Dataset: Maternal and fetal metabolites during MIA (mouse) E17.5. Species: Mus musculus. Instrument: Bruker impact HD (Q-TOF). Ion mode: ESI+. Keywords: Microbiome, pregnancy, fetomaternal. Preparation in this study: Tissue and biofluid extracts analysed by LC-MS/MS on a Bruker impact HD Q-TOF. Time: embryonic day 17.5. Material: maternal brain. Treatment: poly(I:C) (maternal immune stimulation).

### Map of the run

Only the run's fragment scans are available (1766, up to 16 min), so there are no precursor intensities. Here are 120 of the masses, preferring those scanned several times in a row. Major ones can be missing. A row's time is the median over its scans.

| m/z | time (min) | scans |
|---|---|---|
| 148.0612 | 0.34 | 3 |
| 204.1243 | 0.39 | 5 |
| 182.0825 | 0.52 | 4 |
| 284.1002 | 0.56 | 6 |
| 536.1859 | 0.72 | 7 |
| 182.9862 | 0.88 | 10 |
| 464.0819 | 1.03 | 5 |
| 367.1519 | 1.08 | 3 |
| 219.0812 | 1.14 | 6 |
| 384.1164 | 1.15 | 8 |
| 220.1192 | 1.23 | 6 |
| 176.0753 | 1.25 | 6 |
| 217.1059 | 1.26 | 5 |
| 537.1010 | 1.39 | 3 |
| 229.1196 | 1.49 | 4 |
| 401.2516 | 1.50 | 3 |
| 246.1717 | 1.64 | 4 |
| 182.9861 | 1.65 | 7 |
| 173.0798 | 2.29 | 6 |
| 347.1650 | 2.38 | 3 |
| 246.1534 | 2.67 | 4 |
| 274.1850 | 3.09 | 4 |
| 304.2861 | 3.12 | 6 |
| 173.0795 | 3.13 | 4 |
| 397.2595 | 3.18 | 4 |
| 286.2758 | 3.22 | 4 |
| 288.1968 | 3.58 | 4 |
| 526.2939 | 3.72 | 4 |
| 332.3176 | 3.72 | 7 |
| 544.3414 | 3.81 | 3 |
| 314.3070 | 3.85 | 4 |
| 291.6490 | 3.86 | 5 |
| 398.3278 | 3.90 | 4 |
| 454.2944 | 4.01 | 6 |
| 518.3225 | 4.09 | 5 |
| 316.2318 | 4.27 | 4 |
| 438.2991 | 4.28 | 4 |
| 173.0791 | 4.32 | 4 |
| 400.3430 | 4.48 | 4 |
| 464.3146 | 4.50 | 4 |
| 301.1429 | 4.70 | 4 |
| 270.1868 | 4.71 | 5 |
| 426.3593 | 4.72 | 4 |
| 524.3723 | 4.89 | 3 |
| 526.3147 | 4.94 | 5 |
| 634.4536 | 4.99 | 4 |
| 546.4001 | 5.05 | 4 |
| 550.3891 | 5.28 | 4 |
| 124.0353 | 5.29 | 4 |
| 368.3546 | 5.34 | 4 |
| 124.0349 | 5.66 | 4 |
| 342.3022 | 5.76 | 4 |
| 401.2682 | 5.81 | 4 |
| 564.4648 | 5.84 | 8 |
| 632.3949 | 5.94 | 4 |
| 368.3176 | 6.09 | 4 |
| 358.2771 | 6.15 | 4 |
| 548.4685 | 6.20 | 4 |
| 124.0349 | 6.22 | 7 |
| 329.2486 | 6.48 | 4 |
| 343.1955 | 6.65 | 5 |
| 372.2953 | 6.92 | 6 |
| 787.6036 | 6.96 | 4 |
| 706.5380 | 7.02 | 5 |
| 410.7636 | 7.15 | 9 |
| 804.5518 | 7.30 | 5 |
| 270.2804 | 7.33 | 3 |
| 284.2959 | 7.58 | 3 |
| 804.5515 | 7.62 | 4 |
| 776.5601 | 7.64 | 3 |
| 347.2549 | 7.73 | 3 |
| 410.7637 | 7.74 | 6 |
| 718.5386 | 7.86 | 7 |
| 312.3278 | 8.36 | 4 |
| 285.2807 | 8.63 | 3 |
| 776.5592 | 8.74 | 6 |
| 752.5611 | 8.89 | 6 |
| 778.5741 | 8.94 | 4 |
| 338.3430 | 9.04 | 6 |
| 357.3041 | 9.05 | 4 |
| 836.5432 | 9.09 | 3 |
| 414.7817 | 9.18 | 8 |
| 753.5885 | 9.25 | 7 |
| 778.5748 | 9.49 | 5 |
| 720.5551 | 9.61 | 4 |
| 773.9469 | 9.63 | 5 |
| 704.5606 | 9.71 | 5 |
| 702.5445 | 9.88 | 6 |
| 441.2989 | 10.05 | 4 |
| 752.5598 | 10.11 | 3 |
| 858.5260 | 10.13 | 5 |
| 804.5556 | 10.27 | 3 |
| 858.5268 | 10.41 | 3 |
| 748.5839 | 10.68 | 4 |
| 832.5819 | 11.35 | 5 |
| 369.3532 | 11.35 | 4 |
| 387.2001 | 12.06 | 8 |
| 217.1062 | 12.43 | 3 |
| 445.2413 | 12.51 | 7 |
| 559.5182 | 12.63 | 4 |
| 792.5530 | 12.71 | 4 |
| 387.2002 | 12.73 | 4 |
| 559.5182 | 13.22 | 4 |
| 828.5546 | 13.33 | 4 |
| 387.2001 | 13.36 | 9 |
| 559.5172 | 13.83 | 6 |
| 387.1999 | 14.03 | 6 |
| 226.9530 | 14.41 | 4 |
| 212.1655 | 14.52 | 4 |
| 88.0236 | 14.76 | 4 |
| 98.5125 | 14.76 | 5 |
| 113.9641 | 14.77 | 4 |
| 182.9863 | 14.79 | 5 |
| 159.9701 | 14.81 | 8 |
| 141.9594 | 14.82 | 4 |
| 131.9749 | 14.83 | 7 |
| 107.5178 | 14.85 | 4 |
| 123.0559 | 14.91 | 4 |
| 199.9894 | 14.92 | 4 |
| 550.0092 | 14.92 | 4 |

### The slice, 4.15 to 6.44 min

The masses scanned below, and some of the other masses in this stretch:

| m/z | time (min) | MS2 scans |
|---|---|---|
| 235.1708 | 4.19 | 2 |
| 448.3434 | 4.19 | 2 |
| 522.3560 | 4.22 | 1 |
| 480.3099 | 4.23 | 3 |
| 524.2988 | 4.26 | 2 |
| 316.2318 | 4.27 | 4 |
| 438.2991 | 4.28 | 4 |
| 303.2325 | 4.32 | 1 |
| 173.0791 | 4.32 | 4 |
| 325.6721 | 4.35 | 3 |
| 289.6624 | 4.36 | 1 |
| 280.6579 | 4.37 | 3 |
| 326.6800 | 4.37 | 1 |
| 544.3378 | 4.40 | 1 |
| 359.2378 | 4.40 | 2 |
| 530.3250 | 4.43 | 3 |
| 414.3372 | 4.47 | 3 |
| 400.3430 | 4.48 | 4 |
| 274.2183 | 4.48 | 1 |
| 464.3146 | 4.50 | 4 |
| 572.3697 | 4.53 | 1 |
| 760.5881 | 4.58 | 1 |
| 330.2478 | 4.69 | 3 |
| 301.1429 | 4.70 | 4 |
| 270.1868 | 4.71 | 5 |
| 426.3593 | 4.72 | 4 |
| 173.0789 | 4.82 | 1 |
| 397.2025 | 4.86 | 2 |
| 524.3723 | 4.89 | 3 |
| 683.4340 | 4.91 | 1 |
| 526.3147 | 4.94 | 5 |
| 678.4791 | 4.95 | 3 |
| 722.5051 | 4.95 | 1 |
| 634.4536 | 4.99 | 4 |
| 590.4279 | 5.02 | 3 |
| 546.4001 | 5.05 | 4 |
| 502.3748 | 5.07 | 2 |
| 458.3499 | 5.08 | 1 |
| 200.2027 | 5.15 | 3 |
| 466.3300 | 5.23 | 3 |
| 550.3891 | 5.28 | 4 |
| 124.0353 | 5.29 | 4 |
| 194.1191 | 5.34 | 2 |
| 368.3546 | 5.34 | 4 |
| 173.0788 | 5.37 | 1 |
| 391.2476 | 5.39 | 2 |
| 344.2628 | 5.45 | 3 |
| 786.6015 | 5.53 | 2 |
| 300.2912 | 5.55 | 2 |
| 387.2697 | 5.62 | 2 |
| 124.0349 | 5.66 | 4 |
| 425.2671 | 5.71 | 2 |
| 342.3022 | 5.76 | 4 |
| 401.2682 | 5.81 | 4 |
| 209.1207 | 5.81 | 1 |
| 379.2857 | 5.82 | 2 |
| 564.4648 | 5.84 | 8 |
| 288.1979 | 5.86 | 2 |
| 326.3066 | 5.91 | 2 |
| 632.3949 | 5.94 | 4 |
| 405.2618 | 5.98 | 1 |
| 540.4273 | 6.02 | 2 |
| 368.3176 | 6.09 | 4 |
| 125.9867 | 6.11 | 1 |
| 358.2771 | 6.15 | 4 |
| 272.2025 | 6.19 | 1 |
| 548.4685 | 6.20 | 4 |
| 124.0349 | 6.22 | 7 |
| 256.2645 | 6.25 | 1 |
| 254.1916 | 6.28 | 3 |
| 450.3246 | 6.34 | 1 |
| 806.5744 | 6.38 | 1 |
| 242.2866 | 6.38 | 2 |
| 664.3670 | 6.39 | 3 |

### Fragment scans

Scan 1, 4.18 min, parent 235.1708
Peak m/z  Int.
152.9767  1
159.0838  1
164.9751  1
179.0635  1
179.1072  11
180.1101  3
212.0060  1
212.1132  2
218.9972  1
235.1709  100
[M+H]+ of C15H22O2, probably 3,5-Ditert-butyl-4-hydroxybenzaldehyde, CC(C)(C)c1cc(C=O)cc(C(C)(C)C)c1O. A better scan would help confirm this. (p = 0.84).
Annotated peaks: 179.1072 C11H15O2+ (loss of C4H8) | 235.1709 precursor
Structure candidates for C15H22O2 [M+H]+, most likely first: 3,5-Ditert-butyl-4-hydroxybenzaldehyde, CC(C)(C)c1cc(C=O)cc(C(C)(C)C)c1O 84% | 3,5-Di-tert-butylsalicylaldehyde, CC(C)(C)c1cc(C=O)c(O)c(C(C)(C)C)c1 4% | something else 12%

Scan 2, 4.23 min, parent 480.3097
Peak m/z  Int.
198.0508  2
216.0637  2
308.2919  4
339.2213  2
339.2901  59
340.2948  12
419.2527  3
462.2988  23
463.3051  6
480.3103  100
[M+H]+ of LPE 18:1, C23H46NO7P (rule-based lipid annotation). The chain is known only by its carbons and double bonds.
Annotated peaks: 339.2901 C21H39O3+ (loss of C2H8NO4P) | 462.2988 C23H45NO6P+ (loss of H2O) | 480.3103 precursor

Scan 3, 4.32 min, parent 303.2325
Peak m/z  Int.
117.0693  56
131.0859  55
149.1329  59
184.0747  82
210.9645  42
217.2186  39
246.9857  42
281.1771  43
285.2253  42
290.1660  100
Small ions: 149.1329 C11H17+, 131.0859 C10H11+, 117.0693 C9H9+. No confident formula. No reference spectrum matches.

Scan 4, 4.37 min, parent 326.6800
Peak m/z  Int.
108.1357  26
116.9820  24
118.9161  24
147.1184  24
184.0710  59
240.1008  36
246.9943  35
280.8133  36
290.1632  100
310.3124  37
No confident formula. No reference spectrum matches.

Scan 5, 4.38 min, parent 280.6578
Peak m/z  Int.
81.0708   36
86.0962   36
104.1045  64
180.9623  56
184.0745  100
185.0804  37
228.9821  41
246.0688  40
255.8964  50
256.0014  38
No confident formula. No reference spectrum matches.

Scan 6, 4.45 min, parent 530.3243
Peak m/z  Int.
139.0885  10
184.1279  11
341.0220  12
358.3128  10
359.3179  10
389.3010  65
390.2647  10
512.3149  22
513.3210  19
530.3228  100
Best ion formula, uncertain: C27H49NO7P+.

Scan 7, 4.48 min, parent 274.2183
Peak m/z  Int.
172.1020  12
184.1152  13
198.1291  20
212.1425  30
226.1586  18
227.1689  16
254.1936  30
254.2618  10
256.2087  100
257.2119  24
Best ion formula, uncertain: C18H28NO+. A better scan would help confirm this.

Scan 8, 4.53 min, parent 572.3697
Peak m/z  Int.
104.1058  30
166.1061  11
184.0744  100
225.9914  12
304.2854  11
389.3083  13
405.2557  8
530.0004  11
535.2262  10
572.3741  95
LPC 22:4, C30H54NO7P, [M+H]+; lysophosphatidylcholine by its class-specific fragments.
Annotated peaks: 184.0744 C5H15NO4P+ | 225.9914 C8H5NO5P+ | 304.2854 C17H38NO3+ | 572.3741 precursor

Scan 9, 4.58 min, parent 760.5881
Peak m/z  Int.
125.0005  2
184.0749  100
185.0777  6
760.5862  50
Level 3: PC 34:1 | C42H82NO8P | [M+H]+.

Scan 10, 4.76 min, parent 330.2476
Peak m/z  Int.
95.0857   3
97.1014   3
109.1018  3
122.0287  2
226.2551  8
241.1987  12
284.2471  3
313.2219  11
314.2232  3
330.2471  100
Best ion formula, uncertain: C18H36NO2S+. A better scan would help confirm this. (p = 0.89).
Annotated peaks: 95.0857 C7H11+ | 97.1014 C7H13+ | 109.1018 C8H13+ | 241.1987 C15H29S+ (loss of C3H7NO2) | 313.2219 C18H33O2S+ (loss of NH3) | 330.2471 precursor

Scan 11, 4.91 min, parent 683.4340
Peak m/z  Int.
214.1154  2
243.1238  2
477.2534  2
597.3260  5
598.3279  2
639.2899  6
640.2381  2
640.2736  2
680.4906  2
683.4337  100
Best ion formula, uncertain: C35H64NaO11+. This ion alone may not settle the call.

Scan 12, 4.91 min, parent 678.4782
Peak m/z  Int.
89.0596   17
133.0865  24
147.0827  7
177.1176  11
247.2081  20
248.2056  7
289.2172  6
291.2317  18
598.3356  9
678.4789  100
Best ion formula, uncertain: C35H68NO11+. A better scan would help confirm this.

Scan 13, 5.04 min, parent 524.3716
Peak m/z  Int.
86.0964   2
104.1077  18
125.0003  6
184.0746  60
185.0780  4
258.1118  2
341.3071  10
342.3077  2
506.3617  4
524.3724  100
LPC 18:0, C26H54NO7P, [M+H]+; lysophosphatidylcholine by its class-specific fragments.
Annotated peaks: 104.1077 C5H14NO+ | 125.0003 C2H6O4P+ | 184.0746 C5H15NO4P+ | 341.3071 C21H41O3+ (loss of C5H14NO4P) | 506.3617 C26H53NO6P+ (loss of H2O) | 524.3724 precursor

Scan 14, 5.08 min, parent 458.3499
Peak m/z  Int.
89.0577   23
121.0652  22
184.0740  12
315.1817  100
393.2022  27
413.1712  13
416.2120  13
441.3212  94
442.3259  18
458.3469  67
Ion C25H48NO6+, likely [M+NH4]+ of C25H44O6; structure open. A better scan would help confirm this. (p = 0.83).
Annotated peaks: 121.0652 C8H9O+ | 315.1817 C16H27O6+ (loss of C9H21N) | 441.3212 C25H45O6+ (loss of NH3) | 458.3469 precursor
Structure candidates for C25H44O6 [M+NH4]+, most likely first: CCCCCCC(C)(C)c1ccc(OCCOCCOCCOCCOCCO)cc1 40% | CCCCCCCCCc1ccc(OCCOCCOCCOCCOCCO)cc1 5% | CCC(C)CCC(CC)c1ccc(OCCOCCOCCOCCOCCO)cc1 3% | CCCCCC(C)(CC)c1ccc(OCCOCCOCCOCCOCCO)cc1 3% | something else 49%

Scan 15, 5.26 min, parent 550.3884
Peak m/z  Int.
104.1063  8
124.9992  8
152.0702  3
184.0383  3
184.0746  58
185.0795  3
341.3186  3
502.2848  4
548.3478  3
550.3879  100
LPC 20:1, C28H56NO7P, [M+H]+; lysophosphatidylcholine by its class-specific fragments.
Annotated peaks: 104.1063 C5H14NO+ | 124.9992 C2H6O4P+ | 152.0702 C8H10NO2+ | 184.0383 C4H11NO5P+ | 184.0746 C5H15NO4P+ | 550.3879 precursor

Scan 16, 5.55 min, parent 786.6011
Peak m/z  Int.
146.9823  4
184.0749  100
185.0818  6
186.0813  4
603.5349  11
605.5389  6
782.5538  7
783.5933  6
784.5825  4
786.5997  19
Best ion formula, uncertain: C44H85NO8P+. (p = 0.89). Class: Glycerophospholipids.
Annotated peaks: 184.0749 C5H15NO4P+ | 185.0818 C9H13O4+ | 603.5349 C39H71O4+ (loss of C5H14NO4P) | 786.5997 precursor

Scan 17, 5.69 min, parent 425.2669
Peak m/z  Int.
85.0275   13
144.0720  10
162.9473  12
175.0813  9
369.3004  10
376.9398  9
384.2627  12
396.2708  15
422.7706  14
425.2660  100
Best ion formula, uncertain: C25H38NaO4+. This ion alone may not settle the call.

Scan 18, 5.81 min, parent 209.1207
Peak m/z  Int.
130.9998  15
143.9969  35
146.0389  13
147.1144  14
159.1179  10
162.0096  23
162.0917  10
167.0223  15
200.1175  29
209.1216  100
No confident formula. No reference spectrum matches.

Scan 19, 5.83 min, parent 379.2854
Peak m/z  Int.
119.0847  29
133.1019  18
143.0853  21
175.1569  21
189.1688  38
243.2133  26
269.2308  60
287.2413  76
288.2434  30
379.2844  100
Best ion formula, uncertain: C23H39O4+. Some main peaks are unassigned, so the spectrum may be mixed.

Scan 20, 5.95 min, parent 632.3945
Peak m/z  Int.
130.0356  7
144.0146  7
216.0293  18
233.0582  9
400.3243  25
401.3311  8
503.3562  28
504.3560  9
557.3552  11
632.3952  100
Ion C31H58N3O8S+, likely [M+H]+ of C31H57N3O8S; structure open. (p = 0.88). Class: Carboxylic acids and derivatives.
Annotated peaks: 233.0582 C8H13N2O4S+ | 503.3562 C27H51O8+ (loss of C4H7N3S) | 504.3560 C26H50NO8+ (loss of C5H8N2S) | 557.3552 C30H53O7S+ (loss of CH5N3O) | 632.3952 precursor
Structure candidates for C31H57N3O8S [M+H]+, most likely first: CCCCCCCCCCCCCCCCCCOC(=O)CCSCC(NC(=O)CCC(N)C(=O)O)C(=O)NCC(=O)O (in silico) 22% | something else 78%

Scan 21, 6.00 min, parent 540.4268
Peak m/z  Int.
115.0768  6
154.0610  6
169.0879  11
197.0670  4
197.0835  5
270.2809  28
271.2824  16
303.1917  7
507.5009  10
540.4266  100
Best ion formula, uncertain: C31H58NO6+.

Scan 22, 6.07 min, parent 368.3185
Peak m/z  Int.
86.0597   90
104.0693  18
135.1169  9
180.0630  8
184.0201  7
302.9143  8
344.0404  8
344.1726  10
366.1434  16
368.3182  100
Ion C22H42NO3+, likely [M+H]+ of C22H41NO3; structure open. A better scan would help confirm this. (p = 0.91).
Annotated peaks: 86.0597 C4H8NO+ | 135.1169 C10H15+ | 368.3182 precursor

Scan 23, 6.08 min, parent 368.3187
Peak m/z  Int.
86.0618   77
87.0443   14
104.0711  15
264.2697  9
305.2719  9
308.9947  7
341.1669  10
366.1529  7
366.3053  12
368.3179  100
Best ion formula, uncertain: C22H42NO3+.

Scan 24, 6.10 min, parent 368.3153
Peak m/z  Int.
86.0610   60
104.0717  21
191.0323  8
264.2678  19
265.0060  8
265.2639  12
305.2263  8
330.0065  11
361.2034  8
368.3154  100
Tentatively the lipid FA 18:1 amide of gamma-aminobutyric acid (C22H41NO3, [M+H]+).

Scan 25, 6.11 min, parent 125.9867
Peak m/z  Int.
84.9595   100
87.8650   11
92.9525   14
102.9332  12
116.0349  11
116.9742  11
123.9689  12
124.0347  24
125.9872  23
Likely inorganic or metal-containing ion. A better scan would help confirm this. (p = 0.64)

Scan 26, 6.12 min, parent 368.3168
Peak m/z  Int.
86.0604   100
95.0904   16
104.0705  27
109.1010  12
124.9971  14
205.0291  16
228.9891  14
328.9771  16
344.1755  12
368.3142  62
Tentatively the lipid FA 18:1 amide of gamma-aminobutyric acid (C22H41NO3, [M+H]+). (p = 0.50).
Annotated peaks: 86.0604 C4H8NO+ | 104.0705 C4H10NO2+ | 109.1010 C8H13+ | 368.3142 precursor

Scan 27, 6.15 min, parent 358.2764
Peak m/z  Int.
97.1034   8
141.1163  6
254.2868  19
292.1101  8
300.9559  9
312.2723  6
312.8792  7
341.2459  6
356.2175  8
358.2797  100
Losses from the precursor: CH2O2 to 312.2723. No confident formula. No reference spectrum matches.

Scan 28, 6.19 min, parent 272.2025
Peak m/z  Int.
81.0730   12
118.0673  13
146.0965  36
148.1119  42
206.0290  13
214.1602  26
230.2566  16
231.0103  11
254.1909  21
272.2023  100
Best ion formula, uncertain: C18H26NO+. A better scan would help confirm this.

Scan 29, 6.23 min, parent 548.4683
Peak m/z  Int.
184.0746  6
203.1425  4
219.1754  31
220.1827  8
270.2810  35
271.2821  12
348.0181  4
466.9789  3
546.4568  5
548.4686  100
Best ion formula, uncertain: C34H62NO4+. (p = 0.53).
Annotated peaks: 203.1425 C14H19O+ | 219.1754 C15H23O+ | 220.1827 C15H24O+• | 270.2810 C17H36NO+ | 548.4686 precursor

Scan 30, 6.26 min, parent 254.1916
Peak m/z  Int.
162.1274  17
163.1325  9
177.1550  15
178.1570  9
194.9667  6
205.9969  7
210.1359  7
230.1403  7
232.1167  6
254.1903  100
Small ions: 162.1274 C11H16N+. No confident formula. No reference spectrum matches.

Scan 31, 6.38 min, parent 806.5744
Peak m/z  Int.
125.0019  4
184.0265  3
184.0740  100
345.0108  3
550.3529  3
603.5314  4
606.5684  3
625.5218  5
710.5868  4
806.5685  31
Likely the lipid PC 38:6 (C46H80NO8P, [M+H]+). (p = 0.74).
Annotated peaks: 184.0740 C5H15NO4P+ | 806.5685 precursor

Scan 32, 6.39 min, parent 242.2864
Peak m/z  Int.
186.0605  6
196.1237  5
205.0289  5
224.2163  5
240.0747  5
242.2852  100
Best ion formula, uncertain: C16H36N+. A better scan would help confirm this.

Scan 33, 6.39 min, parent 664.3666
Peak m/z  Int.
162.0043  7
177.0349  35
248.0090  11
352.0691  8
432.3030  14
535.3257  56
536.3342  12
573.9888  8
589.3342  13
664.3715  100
Losses from the precursor: C2H5NO2 to 589.3342, C5H7NO3 to 535.3257. No confident formula. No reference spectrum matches.

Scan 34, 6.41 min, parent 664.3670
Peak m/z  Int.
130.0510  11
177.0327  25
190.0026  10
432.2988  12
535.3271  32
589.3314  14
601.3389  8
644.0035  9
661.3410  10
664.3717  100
Losses from the precursor: C5H7NO3 to 535.3271. Small ions: 130.0510 C5H8NO3+. No confident formula. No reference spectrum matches.

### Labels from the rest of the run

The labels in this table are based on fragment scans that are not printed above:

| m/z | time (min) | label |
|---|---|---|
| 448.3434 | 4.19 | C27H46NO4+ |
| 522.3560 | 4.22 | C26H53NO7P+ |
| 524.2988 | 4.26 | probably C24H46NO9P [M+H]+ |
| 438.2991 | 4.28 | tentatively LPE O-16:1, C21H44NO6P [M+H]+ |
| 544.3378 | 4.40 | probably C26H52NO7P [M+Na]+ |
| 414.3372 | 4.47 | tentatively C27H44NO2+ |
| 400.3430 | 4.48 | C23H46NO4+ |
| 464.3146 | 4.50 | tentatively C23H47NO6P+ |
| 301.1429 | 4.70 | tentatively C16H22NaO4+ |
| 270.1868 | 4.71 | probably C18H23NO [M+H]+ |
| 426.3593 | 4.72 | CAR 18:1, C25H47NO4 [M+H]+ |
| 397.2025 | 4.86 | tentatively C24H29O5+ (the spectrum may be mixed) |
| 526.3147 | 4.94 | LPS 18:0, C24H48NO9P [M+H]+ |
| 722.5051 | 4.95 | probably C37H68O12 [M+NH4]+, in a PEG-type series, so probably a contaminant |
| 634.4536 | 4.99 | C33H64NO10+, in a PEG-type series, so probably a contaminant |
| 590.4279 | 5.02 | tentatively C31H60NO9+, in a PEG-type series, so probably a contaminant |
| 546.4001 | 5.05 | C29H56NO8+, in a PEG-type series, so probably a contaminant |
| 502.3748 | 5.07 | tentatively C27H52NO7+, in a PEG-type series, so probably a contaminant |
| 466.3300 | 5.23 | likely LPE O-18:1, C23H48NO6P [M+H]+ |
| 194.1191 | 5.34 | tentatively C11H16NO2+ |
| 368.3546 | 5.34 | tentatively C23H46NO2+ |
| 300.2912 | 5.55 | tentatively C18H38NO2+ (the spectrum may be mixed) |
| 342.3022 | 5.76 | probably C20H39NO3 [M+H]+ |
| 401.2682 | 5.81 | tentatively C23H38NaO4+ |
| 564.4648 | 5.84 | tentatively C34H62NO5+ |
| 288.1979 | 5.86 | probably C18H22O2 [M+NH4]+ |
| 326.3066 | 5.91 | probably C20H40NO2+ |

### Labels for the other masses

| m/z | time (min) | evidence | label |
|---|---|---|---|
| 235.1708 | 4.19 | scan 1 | likely 3,5-Ditert-butyl-4-hydroxybenzaldehyde, C15H22O2 [M+H]+, usually a lab contaminant |
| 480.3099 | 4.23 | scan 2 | LPE 18:1, C23H46NO7P [M+H]+ |
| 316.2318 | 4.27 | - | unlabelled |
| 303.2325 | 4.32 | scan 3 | unlabelled |
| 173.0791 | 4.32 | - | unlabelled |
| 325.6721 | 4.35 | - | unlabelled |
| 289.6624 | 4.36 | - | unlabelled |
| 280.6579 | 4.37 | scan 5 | unlabelled |
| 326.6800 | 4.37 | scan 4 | unlabelled |
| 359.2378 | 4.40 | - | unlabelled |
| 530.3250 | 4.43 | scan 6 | tentatively C27H49NO7P+ |
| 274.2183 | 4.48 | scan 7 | tentatively C18H28NO+ |
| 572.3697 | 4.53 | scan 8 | LPC 22:4, C30H54NO7P [M+H]+ |
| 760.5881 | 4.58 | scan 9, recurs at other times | PC 34:1, C42H82NO8P [M+H]+ (perhaps background, or a peak's tail) |
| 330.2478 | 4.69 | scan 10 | tentatively C18H36NO2S+ |
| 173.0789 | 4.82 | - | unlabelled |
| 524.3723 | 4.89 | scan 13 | LPC 18:0, C26H54NO7P [M+H]+ |
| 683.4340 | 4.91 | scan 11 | tentatively C35H64NaO11+ |
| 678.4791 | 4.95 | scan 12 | tentatively C35H68NO11+, in a PEG-type series, so probably a contaminant |
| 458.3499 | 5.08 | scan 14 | probably C25H44O6 [M+NH4]+, in a PEG-type series, so probably a contaminant |
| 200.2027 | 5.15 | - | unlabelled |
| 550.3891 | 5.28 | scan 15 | LPC 20:1, C28H56NO7P [M+H]+ |
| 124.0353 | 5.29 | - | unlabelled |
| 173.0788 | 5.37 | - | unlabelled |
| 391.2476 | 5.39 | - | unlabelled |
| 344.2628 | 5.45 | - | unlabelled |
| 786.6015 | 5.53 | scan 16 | tentatively C44H85NO8P+ |
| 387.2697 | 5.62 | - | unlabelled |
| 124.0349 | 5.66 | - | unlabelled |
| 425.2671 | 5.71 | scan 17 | tentatively C25H38NaO4+ |
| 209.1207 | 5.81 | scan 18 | unlabelled |
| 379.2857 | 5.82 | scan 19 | tentatively C23H39O4+ (the spectrum may be mixed) |
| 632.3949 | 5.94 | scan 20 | probably C31H57N3O8S [M+H]+ |
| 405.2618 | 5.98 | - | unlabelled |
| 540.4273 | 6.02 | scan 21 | tentatively C31H58NO6+ |
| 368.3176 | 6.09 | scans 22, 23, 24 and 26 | tentatively FA 18:1 amide of gamma-aminobutyric acid, C22H41NO3 [M+H]+ |
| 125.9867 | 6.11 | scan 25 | probably an inorganic or metal-containing ion |
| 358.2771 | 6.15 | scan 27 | unlabelled |
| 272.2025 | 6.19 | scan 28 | tentatively C18H26NO+ |
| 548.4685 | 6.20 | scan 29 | tentatively C34H62NO4+ |
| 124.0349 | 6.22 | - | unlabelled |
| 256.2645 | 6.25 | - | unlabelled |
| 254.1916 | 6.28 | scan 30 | unlabelled |
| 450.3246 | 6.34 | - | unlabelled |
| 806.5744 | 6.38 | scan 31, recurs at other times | likely PC 38:6, C46H80NO8P [M+H]+ (perhaps background, or a peak's tail) |
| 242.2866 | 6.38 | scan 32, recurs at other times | tentatively C16H36N+ (perhaps background, or a peak's tail) |
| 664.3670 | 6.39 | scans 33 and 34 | unlabelled |